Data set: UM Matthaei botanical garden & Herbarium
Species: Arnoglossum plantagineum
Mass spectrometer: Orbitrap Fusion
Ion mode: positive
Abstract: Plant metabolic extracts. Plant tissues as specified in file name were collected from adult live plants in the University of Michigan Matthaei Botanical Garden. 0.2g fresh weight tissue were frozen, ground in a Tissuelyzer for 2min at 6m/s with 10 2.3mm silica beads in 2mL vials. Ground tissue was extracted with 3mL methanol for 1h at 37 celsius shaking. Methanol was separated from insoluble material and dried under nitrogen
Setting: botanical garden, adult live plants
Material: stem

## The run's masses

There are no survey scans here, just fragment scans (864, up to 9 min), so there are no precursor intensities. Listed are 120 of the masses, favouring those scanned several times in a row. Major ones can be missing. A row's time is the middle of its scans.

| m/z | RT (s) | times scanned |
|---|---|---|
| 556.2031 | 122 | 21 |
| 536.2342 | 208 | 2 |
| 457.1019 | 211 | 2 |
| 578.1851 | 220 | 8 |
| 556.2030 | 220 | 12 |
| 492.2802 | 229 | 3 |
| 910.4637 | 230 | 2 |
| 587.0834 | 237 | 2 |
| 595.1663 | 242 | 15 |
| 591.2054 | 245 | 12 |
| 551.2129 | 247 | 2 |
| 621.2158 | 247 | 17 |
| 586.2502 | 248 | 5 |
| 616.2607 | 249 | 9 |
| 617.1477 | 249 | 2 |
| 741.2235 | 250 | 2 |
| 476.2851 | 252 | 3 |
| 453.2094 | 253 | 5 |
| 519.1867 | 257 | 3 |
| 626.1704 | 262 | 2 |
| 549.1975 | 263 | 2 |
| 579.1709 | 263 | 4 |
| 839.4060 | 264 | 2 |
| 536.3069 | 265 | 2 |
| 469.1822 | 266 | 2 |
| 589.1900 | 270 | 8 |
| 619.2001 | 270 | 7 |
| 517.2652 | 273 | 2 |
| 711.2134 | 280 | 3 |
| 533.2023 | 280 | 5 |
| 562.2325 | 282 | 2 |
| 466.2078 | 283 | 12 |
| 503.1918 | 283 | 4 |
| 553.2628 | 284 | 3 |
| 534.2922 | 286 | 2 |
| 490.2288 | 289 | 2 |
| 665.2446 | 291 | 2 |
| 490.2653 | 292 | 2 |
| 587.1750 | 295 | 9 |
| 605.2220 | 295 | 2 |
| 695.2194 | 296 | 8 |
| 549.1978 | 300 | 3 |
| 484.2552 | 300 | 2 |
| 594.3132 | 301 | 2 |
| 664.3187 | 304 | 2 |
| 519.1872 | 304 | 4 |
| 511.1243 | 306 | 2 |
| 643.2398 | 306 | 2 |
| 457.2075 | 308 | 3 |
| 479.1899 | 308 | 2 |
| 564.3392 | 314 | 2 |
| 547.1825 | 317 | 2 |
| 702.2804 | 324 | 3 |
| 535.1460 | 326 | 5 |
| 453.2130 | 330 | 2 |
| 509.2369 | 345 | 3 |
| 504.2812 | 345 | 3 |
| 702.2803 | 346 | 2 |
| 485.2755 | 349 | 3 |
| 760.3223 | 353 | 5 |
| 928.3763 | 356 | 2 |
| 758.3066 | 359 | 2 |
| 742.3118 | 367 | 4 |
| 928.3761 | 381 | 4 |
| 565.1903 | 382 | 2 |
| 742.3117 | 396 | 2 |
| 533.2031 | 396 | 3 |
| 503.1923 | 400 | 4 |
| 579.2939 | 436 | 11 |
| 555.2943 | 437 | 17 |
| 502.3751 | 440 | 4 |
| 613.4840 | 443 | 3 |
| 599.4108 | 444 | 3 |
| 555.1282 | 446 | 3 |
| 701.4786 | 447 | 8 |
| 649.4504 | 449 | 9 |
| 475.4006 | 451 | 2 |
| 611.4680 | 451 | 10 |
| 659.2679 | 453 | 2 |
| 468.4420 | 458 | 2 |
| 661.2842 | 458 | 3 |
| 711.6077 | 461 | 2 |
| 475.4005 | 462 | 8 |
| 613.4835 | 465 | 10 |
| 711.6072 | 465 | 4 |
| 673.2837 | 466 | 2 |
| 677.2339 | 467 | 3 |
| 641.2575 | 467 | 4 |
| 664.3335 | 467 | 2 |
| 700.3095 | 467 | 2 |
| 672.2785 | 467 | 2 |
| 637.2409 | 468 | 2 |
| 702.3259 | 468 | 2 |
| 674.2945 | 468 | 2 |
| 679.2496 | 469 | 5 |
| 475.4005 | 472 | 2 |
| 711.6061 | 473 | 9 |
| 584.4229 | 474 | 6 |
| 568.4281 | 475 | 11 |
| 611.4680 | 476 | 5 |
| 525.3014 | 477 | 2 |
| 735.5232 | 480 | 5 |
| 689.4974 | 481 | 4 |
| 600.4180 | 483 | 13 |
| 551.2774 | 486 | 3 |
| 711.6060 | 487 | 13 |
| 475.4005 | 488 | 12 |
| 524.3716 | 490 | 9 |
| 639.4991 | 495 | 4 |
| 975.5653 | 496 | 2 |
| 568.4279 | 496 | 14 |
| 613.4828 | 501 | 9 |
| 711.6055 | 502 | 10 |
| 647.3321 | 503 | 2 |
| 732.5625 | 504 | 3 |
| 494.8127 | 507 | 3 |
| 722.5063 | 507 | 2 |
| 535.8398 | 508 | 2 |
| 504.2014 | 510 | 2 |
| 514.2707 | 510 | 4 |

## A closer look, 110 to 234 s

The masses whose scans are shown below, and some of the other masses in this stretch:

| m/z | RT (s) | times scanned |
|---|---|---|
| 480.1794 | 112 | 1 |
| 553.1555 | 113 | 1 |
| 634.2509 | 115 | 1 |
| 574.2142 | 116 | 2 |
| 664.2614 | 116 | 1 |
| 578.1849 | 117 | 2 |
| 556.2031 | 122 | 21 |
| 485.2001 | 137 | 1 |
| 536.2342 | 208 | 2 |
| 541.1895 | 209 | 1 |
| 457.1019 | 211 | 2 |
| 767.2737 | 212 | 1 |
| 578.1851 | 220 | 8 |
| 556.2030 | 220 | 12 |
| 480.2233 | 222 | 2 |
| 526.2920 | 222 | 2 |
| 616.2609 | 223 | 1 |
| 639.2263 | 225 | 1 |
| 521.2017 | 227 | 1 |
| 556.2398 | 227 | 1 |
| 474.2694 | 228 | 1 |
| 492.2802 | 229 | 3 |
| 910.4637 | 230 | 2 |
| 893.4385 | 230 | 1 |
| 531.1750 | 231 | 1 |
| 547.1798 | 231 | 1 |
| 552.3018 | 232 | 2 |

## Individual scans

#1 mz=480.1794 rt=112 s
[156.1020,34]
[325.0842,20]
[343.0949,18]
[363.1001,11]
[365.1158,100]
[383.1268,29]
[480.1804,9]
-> Candidate ion formulas, none certain: C22H30N3O7S+ 0.14. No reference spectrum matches.

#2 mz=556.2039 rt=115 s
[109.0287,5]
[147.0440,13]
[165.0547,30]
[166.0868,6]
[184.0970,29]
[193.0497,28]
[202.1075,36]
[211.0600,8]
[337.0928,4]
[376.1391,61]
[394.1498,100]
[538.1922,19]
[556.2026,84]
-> C25H34NO13+; most likely C25H33NO13 as [M+H]+. No structure assigned.
Fragment ions: 109.0287 = C6H5O2+; 147.0440 = C9H7O2+; 165.0547 = C9H9O3+; 166.0868 = C9H12NO2+; 184.0970 = C9H14NO3+; 193.0497 = C10H9O4+; 202.1075 = C9H16NO4+; 211.0600 = C10H11O5+; 337.0928 = C16H17O8+; 376.1391 = C19H22NO7+; 394.1498 = C19H24NO8+; 538.1922 = C25H32NO12+ (loss of H2O); 556.2026 = precursor

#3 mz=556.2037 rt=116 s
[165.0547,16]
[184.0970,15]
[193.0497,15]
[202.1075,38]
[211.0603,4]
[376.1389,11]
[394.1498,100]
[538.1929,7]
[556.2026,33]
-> C25H34NO13+; most likely C25H33NO13 as [M+H]+. No structure assigned.
Fragment ions: 165.0547 = C9H9O3+; 184.0970 = C9H14NO3+; 193.0497 = C10H9O4+; 202.1075 = C9H16NO4+; 211.0603 = C10H11O5+; 376.1389 = C19H22NO7+; 394.1498 = C19H24NO8+; 538.1929 = C25H32NO12+ (loss of H2O); 556.2026 = precursor

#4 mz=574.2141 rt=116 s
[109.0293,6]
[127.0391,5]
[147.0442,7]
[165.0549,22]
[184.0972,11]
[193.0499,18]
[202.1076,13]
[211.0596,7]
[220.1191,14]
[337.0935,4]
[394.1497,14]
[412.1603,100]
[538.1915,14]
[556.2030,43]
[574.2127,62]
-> Ion formula probably C25H36NO14+. This ion alone may not settle the call.
Fragment ions: 109.0293 = C6H5O2+; 127.0391 = C6H7O3+; 147.0442 = C9H7O2+; 165.0549 = C9H9O3+; 184.0972 = C9H14NO3+; 193.0499 = C10H9O4+; 202.1076 = C9H16NO4+; 211.0596 = C10H11O5+; 220.1191 = C9H18NO5+; 337.0935 = C16H17O8+; 394.1497 = C19H24NO8+; 412.1603 = C19H26NO9+; 538.1915 = C25H32NO12+ (loss of 2 H2O); 556.2030 = C25H34NO13+ (loss of H2O); 574.2127 = precursor

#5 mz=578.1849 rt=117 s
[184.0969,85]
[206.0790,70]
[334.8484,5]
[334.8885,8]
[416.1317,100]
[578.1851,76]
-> Ion formula probably C25H33NNaO13+.
Fragment ions: 184.0969 = C9H14NO3+; 206.0790 = C9H13NNaO3+; 416.1317 = C19H23NNaO8+; 578.1851 = precursor

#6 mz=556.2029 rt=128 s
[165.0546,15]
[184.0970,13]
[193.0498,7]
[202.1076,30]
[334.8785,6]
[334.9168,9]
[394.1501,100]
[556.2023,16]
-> C25H34NO13+; most likely C25H33NO13 as [M+H]+. No structure assigned.
Fragment ions: 165.0546 = C9H9O3+; 184.0970 = C9H14NO3+; 193.0498 = C10H9O4+; 202.1076 = C9H16NO4+; 394.1501 = C19H24NO8+; 556.2023 = precursor

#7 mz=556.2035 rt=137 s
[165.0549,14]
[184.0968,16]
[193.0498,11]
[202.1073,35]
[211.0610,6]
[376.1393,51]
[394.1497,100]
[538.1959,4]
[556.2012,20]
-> C25H34NO13+; most likely C25H33NO13 as [M+H]+. No structure assigned.
Fragment ions: 165.0549 = C9H9O3+; 184.0968 = C9H14NO3+; 193.0498 = C10H9O4+; 202.1073 = C9H16NO4+; 211.0610 = C10H11O5+; 376.1393 = C19H22NO7+; 394.1497 = C19H24NO8+; 556.2012 = precursor

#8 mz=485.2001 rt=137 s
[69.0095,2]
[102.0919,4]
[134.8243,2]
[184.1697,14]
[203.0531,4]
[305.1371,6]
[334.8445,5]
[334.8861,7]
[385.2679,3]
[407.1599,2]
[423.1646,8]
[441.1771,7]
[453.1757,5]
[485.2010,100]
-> The ion is C21H34NaO11+. This ion alone may not settle the call.

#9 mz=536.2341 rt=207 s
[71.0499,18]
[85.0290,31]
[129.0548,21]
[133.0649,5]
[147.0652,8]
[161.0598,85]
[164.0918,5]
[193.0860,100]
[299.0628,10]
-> C23H38NO13+; most likely C23H34O13 as [M+NH4]+. No structure assigned. Class: Organooxygen compounds.
Fragment ions: 71.0499 = C4H7O+; 85.0290 = C4H5O2+; 129.0548 = C6H9O3+; 133.0649 = C9H9O+; 147.0652 = C6H11O4+; 161.0598 = C10H9O2+; 164.0918 = C6H14NO4+; 193.0860 = C11H13O3+
Candidates for C23H34O13 [M+NH4]+, with the chance of each: COc1cc(C=CCO)cc(OC)c1OC1OC(COC2OC(C)C(O)C(O)C2O)C(O)C(O)C1O (0.05); COc1cc(C=CCOC2OC(CO)C(O)C(O)C2O)cc(OC)c1OC1OC(C)C(O)C(O)C1O (in silico) (0.05); COc1cc(C=CCOC2OC(C)C(O)C(O)C2O)cc(OC)c1OC1OC(CO)C(O)C(O)C1O (in silico) (0.03); something else (0.87)

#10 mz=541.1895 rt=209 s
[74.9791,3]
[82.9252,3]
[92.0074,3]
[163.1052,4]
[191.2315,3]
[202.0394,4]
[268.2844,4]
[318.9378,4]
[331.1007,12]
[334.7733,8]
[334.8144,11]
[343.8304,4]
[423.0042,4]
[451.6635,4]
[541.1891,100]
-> Elutes with scan 9, and the two masses fit one molecule, C23H34O13, as [M+NH4]+ there and [M+Na]+ here. So this ion is probably C23H34NaO13+.

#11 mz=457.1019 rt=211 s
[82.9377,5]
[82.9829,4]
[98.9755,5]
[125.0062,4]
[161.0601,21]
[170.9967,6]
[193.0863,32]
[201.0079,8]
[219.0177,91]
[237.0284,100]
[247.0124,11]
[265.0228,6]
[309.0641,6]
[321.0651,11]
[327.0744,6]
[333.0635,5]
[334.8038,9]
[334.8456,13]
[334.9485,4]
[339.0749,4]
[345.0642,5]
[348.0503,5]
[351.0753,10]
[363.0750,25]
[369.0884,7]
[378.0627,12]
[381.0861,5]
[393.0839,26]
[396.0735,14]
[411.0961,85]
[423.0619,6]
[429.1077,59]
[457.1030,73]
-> Likely metal adduct ion.

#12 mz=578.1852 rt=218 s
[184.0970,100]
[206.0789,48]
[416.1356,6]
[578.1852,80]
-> Ion formula probably C25H33NNaO13+.
Fragment ions: 184.0970 = C9H14NO3+; 206.0789 = C9H13NNaO3+; 416.1356 = C21H22NO8+; 578.1852 = precursor

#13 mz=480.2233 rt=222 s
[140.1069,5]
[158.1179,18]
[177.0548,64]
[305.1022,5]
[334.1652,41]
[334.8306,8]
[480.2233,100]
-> The ion is C24H34NO9+. A better scan would help confirm this.
Fragment ions: 158.1179 = C8H16NO2+; 177.0548 = C10H9O3+; 305.1022 = C16H17O6+; 334.1652 = C18H24NO5+; 480.2233 = precursor

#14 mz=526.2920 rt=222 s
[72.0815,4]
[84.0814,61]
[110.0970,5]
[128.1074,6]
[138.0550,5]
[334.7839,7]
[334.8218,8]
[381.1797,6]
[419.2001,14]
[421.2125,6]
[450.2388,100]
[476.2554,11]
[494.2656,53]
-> C29H40N3O6+; most likely C29H39N3O6 as [M+H]+. No structure assigned. A better scan would help confirm this.
Fragment ions: 72.0815 = C4H10N+; 84.0814 = C5H10N+; 110.0970 = C7H12N+; 128.1074 = C7H14NO+; 138.0550 = C7H8NO2+; 381.1797 = C22H25N2O4+; 421.2125 = C25H29N2O4+; 450.2388 = C26H32N3O4+ (loss of C3H8O2); 476.2554 = C28H34N3O4+; 494.2656 = C28H36N3O5+ (loss of CH4O)

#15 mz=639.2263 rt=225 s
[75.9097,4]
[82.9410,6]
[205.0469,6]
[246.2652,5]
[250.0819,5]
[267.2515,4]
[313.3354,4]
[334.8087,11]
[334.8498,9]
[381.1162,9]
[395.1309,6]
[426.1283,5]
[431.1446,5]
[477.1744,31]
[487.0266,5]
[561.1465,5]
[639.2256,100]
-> C28H40NaO15+; most likely C28H40O15 as [M+Na]+. No structure assigned. A better scan would help confirm this.
Fragment ions: 205.0469 = C9H10NaO4+; 250.0819 = C11H15NaO5+•; 381.1162 = C16H22NaO9+; 395.1309 = C17H24NaO9+; 477.1744 = C22H30NaO10+; 639.2256 = precursor
Candidates for C28H40O15 [M+Na]+, with the chance of each: COc1cc(C(OC2OC(CO)C(O)C(O)C2O)C(CO)Oc2c(OC)cc(CC(O)CO)cc2OC)cc(OC)c1O (in silico) (0.13); something else (0.87)

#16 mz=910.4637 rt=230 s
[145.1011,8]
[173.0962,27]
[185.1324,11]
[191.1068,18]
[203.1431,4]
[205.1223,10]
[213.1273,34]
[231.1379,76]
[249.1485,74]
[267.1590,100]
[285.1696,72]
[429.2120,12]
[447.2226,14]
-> Ion formula probably C42H72NO20+. This ion alone may not settle the call.
Fragment ions: 145.1011 = C11H13+; 173.0962 = C12H13O+; 185.1324 = C14H17+; 191.1068 = C12H15O2+; 203.1431 = C14H19O+; 205.1223 = C13H17O2+; 213.1273 = C15H17O+; 231.1379 = C15H19O2+; 249.1485 = C15H21O3+; 267.1590 = C15H23O4+; 285.1696 = C15H25O5+; 429.2120 = C21H33O9+; 447.2226 = C21H35O10+

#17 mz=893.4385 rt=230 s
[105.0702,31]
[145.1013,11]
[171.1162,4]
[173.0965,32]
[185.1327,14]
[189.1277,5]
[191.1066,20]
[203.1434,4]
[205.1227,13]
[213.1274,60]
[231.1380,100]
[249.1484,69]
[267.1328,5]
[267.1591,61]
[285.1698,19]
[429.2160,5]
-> Ion formula probably C42H69O20+. Class: Prenol lipids.
Fragment ions: 105.0702 = C8H9+; 145.1013 = C11H13+; 171.1162 = C13H15+; 173.0965 = C12H13O+; 185.1327 = C14H17+; 189.1277 = C13H17O+; 191.1066 = C12H15O2+; 203.1434 = C14H19O+; 205.1227 = C13H17O2+; 213.1274 = C15H17O+; 231.1380 = C15H19O2+; 249.1484 = C15H21O3+; 267.1591 = C15H23O4+; 285.1698 = C15H25O5+

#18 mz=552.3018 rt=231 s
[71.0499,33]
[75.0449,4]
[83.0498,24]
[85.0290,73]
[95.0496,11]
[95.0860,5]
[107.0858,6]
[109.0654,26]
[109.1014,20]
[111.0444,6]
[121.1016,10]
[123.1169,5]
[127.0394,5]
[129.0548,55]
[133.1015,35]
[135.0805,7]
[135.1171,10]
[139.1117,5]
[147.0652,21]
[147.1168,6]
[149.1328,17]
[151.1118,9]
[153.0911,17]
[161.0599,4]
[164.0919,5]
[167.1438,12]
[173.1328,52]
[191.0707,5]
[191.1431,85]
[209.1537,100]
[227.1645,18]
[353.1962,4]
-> Level 3: related to the [M+NH4]+ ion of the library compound, CC(C=CC1(O)C(C)CC(=O)CC1(C)C)OC1OC(COC2OCC(O)C(O)C2O)C(O)C(O)C1O, with +CH2 (+14.0157 Da). Likely C25H42O12, observed as [M+NH4]+. The link is tentative.
Fragment ions: 71.0499 = C4H7O+; 83.0498 = C5H7O+; 85.0290 = C4H5O2+; 95.0496 = C6H7O+; 95.0860 = C7H11+; 107.0858 = C8H11+; 109.0654 = C7H9O+; 109.1014 = C8H13+; 111.0444 = C6H7O2+; 121.1016 = C9H13+; 123.1169 = C9H15+; 129.0548 = C6H9O3+; 133.1015 = C10H13+; 135.0805 = C9H11O+; 135.1171 = C10H15+; 139.1117 = C9H15O+; 147.0652 = C6H11O4+; 147.1168 = C11H15+; 149.1328 = C11H17+; 151.1118 = C10H15O+; 153.0911 = C9H13O2+; 173.1328 = C13H17+; 191.1431 = C13H19O+; 209.1537 = C13H21O2+

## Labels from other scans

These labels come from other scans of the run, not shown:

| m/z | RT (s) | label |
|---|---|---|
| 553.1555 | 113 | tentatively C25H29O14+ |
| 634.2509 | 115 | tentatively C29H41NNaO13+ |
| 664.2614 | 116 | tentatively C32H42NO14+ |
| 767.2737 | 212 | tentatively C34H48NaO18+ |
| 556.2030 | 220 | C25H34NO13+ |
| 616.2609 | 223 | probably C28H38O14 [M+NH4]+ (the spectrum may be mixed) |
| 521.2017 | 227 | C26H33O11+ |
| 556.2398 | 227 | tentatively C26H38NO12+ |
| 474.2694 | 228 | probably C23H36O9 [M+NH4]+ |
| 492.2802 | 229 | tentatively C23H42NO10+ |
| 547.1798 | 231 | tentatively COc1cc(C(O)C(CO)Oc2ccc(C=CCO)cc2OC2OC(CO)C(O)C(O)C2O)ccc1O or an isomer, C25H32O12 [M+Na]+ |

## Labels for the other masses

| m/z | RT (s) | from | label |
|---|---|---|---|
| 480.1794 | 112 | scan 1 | unassigned |
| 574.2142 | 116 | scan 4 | tentatively C25H36NO14+ |
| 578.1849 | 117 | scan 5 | tentatively C25H33NNaO13+ |
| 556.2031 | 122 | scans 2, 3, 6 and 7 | probably C25H33NO13 [M+H]+ |
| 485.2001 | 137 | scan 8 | probably C21H34NaO11+ |
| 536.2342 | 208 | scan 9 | probably C23H34O13 [M+NH4]+ |
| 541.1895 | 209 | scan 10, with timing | probably [M+Na]+ of the molecule that gives 536.2342 (C23H34O13) |
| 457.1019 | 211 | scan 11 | probably a metal adduct ion |
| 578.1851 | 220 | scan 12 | tentatively C25H33NNaO13+ |
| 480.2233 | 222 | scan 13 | probably C24H34NO9+ |
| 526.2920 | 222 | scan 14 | probably C29H39N3O6 [M+H]+ |
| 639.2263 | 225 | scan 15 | probably C28H40O15 [M+Na]+ |
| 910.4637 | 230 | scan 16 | tentatively C42H72NO20+ |
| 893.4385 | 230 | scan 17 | tentatively C42H69O20+ |
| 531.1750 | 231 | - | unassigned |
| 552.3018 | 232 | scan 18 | probably C25H42O12 [M+NH4]+ |

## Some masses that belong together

- At 208 s, 2 masses probably come from one molecule, C23H34O13: 536.2342 [M+NH4]+ and 541.1895 [M+Na]+.